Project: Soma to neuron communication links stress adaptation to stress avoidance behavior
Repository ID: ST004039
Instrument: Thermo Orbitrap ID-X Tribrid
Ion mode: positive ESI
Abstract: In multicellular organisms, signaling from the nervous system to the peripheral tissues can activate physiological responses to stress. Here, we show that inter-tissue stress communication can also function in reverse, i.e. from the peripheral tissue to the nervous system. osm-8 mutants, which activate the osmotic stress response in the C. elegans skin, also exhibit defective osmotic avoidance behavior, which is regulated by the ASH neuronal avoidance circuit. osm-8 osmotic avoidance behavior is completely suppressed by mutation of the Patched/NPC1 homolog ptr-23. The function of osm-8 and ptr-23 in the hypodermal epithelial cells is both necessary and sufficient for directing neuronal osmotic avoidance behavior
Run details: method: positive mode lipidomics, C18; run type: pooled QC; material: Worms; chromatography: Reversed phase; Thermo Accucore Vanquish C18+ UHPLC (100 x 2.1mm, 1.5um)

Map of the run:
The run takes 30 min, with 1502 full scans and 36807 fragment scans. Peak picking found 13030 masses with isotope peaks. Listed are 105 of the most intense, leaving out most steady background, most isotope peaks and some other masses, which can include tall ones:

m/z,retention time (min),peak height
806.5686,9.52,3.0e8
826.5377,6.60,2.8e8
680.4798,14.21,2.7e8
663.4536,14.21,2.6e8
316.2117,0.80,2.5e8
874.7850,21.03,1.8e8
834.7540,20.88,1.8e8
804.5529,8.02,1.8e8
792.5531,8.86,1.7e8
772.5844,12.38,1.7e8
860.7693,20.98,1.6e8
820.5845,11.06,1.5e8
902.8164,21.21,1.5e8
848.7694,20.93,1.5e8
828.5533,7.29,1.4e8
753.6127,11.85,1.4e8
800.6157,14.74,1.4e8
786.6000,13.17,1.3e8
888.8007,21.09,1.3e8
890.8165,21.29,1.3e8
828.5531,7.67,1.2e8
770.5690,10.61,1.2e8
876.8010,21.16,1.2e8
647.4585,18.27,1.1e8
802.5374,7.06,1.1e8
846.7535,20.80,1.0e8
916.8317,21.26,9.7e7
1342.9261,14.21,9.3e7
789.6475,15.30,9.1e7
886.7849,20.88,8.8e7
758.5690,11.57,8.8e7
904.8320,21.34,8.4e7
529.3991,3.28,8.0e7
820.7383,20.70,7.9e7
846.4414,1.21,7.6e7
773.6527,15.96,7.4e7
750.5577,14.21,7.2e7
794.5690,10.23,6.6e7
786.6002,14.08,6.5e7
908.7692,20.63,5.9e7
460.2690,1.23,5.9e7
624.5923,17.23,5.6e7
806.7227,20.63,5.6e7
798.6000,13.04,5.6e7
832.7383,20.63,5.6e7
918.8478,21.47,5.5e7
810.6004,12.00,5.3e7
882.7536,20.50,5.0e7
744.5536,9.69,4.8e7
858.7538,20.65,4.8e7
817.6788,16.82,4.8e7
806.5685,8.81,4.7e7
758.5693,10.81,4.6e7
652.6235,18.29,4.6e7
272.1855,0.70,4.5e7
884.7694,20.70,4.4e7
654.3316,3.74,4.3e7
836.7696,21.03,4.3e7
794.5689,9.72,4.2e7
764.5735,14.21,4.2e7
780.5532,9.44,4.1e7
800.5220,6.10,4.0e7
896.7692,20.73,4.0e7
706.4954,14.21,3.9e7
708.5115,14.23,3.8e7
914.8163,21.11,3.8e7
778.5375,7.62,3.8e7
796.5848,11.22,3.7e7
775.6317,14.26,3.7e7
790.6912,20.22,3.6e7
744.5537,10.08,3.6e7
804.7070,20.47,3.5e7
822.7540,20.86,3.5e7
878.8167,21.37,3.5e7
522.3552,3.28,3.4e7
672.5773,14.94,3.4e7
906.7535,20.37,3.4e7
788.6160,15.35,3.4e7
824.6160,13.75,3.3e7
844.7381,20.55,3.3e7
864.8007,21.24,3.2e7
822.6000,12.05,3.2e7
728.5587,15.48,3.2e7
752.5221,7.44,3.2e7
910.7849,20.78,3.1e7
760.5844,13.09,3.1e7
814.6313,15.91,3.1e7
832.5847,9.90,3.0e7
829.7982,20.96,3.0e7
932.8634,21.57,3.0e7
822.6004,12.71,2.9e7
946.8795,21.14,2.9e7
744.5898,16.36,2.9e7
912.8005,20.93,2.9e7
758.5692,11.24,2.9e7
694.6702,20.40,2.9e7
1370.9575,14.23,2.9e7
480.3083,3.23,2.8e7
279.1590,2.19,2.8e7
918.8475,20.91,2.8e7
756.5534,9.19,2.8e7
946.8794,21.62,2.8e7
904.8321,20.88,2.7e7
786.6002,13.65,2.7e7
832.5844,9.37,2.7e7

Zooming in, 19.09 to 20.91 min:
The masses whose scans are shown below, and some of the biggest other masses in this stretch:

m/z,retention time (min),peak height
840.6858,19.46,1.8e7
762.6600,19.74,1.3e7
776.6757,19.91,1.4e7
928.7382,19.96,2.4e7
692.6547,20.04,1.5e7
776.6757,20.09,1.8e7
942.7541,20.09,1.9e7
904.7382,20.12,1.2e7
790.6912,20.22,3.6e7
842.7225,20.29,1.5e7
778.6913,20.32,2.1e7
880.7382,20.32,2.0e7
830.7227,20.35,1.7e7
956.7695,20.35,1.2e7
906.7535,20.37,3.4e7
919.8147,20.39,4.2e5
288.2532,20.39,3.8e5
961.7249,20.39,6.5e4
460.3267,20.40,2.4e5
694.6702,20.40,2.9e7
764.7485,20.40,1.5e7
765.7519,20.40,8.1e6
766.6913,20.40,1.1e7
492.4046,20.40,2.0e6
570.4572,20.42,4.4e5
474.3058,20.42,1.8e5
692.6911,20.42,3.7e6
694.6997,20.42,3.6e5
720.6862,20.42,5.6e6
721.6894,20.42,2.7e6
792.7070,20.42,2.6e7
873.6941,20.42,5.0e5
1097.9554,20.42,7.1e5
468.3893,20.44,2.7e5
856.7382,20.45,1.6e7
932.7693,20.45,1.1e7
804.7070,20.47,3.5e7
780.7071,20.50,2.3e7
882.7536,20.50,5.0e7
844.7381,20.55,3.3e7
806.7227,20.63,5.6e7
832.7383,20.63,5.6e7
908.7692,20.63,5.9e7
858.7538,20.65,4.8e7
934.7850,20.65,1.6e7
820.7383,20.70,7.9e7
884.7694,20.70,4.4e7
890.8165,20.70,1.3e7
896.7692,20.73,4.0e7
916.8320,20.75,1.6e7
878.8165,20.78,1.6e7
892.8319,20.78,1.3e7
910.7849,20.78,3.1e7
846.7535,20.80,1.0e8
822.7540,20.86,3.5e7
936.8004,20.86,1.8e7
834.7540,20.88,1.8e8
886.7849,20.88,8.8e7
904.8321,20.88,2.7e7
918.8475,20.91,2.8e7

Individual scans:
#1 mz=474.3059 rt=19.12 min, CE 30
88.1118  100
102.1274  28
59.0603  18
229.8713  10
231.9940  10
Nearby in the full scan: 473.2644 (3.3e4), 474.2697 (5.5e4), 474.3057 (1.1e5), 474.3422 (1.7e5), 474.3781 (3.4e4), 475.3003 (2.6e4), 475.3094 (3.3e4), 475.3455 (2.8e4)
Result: By mass alone: 102.1274 C6H16N+, 88.1118 C5H14N+, 59.0603 C2H7N2+. The spectrum may be mixed.

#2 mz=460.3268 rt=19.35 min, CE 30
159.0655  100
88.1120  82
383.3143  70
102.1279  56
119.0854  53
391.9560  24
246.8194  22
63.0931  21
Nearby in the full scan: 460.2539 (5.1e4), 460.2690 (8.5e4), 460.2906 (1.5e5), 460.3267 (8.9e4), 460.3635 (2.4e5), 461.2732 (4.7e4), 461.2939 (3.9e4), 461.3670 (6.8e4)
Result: By mass alone: 119.0854 C9H11+, 102.1279 C6H16N+, 88.1120 C5H14N+. The spectrum may be mixed.

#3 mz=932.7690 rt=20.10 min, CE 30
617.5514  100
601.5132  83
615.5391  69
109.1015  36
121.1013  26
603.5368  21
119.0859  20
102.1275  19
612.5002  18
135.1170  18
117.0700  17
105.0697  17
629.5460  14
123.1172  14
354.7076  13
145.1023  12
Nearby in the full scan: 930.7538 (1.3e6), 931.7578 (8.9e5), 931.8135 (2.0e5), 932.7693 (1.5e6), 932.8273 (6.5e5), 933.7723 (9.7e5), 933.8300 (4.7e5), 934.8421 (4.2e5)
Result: Ion formula probably C60H102NO6+.
Peak formulas, by exact mass: 105.0697 C8H9+; 109.1015 C8H13+; 117.0700 C9H9+; 119.0859 C9H11+; 121.1013 C9H13+; 123.1172 C9H15+; 135.1170 C10H15+; 603.5368 C42H69NO+•; 617.5514 C43H71NO+•

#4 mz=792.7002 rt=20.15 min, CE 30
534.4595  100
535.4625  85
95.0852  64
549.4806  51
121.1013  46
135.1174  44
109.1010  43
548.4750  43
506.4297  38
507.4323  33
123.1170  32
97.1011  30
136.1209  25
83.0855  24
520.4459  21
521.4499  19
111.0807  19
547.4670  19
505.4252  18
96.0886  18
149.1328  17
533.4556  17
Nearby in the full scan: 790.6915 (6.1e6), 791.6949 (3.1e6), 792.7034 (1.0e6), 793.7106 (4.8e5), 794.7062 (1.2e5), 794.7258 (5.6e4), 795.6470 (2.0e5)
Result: By mass alone: 123.1170 C9H15+, 121.1013 C9H13+, 109.1010 C8H13+, 97.1011 C7H13+, 95.0852 C7H11+, 83.0855 C6H11+.

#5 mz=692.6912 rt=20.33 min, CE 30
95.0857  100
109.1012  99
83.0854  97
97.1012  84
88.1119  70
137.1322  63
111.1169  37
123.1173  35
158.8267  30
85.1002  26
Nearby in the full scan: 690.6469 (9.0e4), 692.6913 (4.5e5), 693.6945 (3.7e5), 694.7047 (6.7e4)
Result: Ion formula probably C45H90NO3+.
Peak formulas, by exact mass: 83.0854 C6H11+; 85.1002 C6H13+; 95.0857 C7H11+; 97.1012 C7H13+; 109.1012 C8H13+; 111.1169 C8H15+; 123.1173 C9H15+; 137.1322 C10H17+

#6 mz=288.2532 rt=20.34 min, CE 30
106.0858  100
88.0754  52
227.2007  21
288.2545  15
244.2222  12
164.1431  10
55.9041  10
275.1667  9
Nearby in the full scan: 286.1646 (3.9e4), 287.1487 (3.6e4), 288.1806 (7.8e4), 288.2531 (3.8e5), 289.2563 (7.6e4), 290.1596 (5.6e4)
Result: [M+H]+ of C16H33NO3: Lauryl diethanolamide, CCCCCCCCCCCC(=O)N(CCO)CCO, or an isomer much like it.
Peak formulas, by exact mass: 88.0754 C4H10NO+; 106.0858 C4H12NO2+ (C12H22O lost); 227.2007 C14H27O2+ (C2H7NO lost); 288.2545 C16H34NO3+ precursor
Structure candidates for C16H33NO3 [M+H]+, most likely first: Lauryl diethanolamide, CCCCCCCCCCCC(=O)N(CCO)CCO, p=0.16; none of these, p=0.84

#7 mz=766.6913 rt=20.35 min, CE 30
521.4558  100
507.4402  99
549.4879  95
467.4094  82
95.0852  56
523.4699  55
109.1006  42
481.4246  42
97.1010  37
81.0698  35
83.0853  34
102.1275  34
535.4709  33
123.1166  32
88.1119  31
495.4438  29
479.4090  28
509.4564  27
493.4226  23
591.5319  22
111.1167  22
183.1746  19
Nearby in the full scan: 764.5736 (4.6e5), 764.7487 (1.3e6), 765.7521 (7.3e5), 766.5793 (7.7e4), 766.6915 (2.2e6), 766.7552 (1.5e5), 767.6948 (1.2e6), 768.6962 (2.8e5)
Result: Ion formula C47H92NO6+; adduct and structure open.
Peak formulas, by exact mass: 81.0698 C6H9+; 83.0853 C6H11+; 95.0852 C7H11+; 97.1010 C7H13+; 109.1006 C8H13+; 111.1167 C8H15+; 123.1166 C9H15+; 183.1746 C12H23O+; 467.4094 C29H55O4+; 479.4090 C30H55O4+; 481.4246 C30H57O4+; 507.4402 C32H59O4+; 509.4564 C32H61O4+; 521.4558 C33H61O4+; 523.4699 C33H63O4+; 535.4709 C34H63O4+; 549.4879 C35H65O4+; 591.5319 C38H71O4+ (C9H21NO2 lost)

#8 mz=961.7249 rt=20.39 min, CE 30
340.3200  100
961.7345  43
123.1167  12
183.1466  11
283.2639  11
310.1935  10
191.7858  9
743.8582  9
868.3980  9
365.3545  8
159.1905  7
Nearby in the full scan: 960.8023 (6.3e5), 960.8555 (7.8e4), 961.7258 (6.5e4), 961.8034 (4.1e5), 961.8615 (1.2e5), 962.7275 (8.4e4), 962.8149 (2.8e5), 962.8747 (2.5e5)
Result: Ion formula probably C62H98NaO6+. Another ion of the same compound would help confirm this. Some main peaks are unassigned, so the spectrum may be mixed. The spectrum may be mixed.

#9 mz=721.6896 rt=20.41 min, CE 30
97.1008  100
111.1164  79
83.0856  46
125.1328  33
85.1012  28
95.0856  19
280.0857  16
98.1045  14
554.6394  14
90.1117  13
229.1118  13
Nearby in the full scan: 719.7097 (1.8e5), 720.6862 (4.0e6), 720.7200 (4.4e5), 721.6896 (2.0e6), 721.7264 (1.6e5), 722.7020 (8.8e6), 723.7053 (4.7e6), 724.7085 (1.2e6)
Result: Ion formula C46H90NO4+; adduct and structure open. The selected precursor is its M+1 isotope peak.

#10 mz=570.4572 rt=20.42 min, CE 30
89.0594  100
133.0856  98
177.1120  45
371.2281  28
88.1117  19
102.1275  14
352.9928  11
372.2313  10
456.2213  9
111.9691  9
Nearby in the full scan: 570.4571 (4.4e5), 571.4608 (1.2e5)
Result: C29H64NO9+; most likely C29H60O9 as [M+NH4]+. No structure assigned. Likely class: Organooxygen compounds.
Peak formulas, by exact mass: 89.0594 C4H9O2+; 133.0856 C6H13O3+; 177.1120 C8H17O4+
Structure candidates for C29H60O9 [M+NH4]+, most likely first: CCCCCCCCCCCC(C)OCCOCCOCCOCCOCCOCCOCCOCCO, p=0.26; CCCCCCCCCCCCCOCCOCCOCCOCCOCCOCCOCCOCCO, p=0.14; CCCCCCCCCCC(CC)OCCOCCOCCOCCOCCOCCOCCOCCO (in silico), p=0.04; CCCCCCC(CCCCCC)OCCOCCOCCOCCOCCOCCOCCOCCO (in silico), p=0.03; none of these, p=0.53

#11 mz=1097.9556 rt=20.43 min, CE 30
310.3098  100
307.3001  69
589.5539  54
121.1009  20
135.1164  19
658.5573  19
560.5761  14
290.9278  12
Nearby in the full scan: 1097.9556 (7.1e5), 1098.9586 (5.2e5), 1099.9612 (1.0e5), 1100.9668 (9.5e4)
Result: By mass alone: 135.1164 C10H15+, 121.1009 C9H13+.

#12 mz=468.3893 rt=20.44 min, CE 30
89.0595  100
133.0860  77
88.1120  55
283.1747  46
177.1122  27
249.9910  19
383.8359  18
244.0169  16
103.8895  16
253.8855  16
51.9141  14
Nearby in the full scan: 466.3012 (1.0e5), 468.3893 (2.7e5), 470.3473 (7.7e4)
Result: Ion formula probably C24H54NO7+.
Peak formulas, by exact mass: 283.1747 C12H27O7+ (C12H27N lost)

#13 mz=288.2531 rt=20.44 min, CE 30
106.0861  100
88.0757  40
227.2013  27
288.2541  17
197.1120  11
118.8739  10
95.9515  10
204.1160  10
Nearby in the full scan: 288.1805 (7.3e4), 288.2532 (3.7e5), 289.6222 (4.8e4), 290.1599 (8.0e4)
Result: [M+H]+ of C16H33NO3; a weak lead is Lauryl diethanolamide, CCCCCCCCCCCC(=O)N(CCO)CCO or something close to it. A better scan would help confirm this.
Peak formulas, by exact mass: 88.0757 C4H10NO+; 106.0861 C4H12NO2+ (C12H22O lost); 288.2541 C16H34NO3+ precursor
Structure candidates for C16H33NO3 [M+H]+, most likely first: Lauryl diethanolamide, CCCCCCCCCCCC(=O)N(CCO)CCO, p=0.29; none of these, p=0.71

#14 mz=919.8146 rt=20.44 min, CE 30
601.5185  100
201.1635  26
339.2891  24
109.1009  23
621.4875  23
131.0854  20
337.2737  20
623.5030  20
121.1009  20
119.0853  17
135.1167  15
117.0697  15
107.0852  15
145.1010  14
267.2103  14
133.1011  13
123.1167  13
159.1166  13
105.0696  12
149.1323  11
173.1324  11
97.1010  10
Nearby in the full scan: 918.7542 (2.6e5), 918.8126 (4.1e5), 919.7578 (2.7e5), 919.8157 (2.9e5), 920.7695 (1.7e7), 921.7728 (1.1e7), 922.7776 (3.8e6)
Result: Ion formula probably C57H108NO7+.

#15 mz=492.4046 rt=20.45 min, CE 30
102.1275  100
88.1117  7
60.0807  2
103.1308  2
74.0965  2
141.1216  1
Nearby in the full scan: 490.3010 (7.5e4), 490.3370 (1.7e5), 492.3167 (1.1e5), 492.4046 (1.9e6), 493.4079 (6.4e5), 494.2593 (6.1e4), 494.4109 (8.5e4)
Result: Ion formula probably C30H54NO4+.
Peak formulas, by exact mass: 88.1117 C5H14N+; 102.1275 C6H16N+

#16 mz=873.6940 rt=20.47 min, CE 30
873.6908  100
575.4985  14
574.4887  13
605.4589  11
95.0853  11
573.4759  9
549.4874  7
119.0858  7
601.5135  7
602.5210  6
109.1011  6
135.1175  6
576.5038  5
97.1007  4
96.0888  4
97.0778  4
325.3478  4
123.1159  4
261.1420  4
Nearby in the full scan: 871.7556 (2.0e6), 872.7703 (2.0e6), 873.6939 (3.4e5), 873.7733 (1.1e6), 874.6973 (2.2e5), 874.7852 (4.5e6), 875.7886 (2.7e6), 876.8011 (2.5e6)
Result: Ion formula probably C55H94NaO6+. Another ion of the same compound would help confirm this. The spectrum may be mixed.

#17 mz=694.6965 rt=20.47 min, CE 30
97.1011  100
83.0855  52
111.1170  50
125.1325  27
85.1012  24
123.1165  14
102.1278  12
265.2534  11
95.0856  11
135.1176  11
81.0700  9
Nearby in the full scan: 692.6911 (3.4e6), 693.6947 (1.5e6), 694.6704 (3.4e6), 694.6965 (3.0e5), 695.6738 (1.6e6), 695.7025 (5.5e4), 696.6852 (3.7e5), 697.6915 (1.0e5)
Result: Ion formula probably C45H90NO3+. The selected precursor is its M+2 isotope peak. The spectrum may be mixed.

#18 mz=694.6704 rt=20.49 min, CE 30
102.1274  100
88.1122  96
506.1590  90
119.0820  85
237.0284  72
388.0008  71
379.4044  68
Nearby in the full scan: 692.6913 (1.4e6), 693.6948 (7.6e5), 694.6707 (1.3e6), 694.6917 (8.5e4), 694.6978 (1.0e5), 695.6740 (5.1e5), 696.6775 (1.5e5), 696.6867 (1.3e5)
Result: Ion formula probably C44H88NO4+. Some main peaks are unassigned, so the spectrum may be mixed.

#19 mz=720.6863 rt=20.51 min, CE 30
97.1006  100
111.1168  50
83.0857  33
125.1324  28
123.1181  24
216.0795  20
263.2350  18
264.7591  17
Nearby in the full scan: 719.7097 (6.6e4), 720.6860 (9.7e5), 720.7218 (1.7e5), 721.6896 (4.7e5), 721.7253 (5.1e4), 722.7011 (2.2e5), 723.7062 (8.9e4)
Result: Ion formula C46H90NO4+; adduct and structure open. A better scan would help confirm this.
Peak formulas, by exact mass: 83.0857 C6H11+; 97.1006 C7H13+; 111.1168 C8H15+; 125.1324 C9H17+

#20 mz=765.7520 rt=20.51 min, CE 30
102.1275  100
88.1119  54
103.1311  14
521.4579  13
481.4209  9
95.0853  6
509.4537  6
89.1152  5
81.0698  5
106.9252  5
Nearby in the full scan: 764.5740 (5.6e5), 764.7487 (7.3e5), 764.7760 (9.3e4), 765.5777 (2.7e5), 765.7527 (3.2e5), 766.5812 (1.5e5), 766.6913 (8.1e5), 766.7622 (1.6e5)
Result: By mass alone: 102.1275 C6H16N+, 95.0853 C7H11+, 88.1119 C5H14N+, 81.0698 C6H9+.

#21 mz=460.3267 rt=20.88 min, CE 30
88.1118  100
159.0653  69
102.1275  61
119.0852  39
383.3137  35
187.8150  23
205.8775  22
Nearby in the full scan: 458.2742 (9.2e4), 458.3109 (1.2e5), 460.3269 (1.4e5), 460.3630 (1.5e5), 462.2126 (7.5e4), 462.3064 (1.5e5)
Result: Formula candidates: C24H46NO7+, score 0.67. Under C24H46NO7+: assigned ions: 159.0653 C7H11O4+, 119.0852 C9H11+. The spectrum may be mixed.

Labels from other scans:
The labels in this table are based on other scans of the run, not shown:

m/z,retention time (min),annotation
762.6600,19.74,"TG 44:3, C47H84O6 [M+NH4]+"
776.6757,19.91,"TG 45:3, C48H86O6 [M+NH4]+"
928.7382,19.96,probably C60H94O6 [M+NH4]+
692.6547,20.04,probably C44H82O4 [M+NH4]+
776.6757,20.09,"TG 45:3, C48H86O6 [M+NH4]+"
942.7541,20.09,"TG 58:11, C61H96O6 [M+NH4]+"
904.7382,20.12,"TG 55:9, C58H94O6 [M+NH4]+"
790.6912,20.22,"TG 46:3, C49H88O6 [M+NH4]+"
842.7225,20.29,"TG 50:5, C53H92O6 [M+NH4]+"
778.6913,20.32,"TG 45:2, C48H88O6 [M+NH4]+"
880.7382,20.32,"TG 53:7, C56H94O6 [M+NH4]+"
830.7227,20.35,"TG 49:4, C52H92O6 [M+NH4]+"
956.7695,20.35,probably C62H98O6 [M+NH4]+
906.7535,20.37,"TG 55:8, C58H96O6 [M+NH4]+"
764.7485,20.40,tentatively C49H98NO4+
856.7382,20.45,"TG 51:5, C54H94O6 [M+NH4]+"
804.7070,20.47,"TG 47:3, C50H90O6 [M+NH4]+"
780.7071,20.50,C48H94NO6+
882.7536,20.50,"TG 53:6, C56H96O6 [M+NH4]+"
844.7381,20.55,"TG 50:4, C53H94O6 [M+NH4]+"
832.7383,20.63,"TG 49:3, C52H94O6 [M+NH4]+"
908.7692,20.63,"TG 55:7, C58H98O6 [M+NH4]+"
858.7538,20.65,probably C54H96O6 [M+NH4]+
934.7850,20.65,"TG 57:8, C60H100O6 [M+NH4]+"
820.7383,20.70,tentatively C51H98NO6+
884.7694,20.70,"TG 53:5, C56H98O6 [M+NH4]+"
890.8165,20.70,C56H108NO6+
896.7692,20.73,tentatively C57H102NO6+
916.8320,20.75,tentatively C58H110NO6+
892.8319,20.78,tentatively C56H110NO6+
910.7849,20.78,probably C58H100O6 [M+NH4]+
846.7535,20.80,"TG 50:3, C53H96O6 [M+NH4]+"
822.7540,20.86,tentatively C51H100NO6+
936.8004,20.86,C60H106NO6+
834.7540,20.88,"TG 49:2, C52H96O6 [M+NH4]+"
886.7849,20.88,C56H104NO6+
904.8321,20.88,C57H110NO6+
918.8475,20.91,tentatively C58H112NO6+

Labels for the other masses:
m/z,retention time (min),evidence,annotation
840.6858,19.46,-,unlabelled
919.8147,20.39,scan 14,perhaps an isotope peak of C57H108NO7+
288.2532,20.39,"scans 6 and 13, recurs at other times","Lauryl diethanolamide or an isomer, C16H33NO3 [M+H]+, usually a lab contaminant (perhaps background, or a peak's tail)"
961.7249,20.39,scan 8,tentatively C62H98NaO6+ (the spectrum may be mixed)
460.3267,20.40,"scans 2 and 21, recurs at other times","unlabelled (perhaps background, or a peak's tail)"
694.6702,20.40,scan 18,tentatively C44H88NO4+ (the spectrum may be mixed)
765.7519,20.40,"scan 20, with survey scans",probably an isotope peak of 764.7485
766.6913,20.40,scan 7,C47H92NO6+
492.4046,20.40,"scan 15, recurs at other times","tentatively C30H54NO4+ (perhaps background, or a peak's tail)"
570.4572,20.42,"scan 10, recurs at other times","probably C29H60O9 [M+NH4]+ (perhaps background, or a peak's tail)"
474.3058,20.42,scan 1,unlabelled
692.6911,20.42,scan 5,tentatively C45H90NO3+
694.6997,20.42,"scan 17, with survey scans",probably an isotope peak of 692.6911
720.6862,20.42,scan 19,probably C46H90NO4+
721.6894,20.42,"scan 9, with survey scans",probably an isotope peak of 720.6862
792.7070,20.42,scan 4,unlabelled
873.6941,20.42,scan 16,tentatively C55H94NaO6+ (the spectrum may be mixed)
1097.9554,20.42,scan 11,unlabelled
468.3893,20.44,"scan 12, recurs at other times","tentatively C24H54NO7+ (perhaps background, or a peak's tail)"
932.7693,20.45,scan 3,tentatively C60H102NO6+
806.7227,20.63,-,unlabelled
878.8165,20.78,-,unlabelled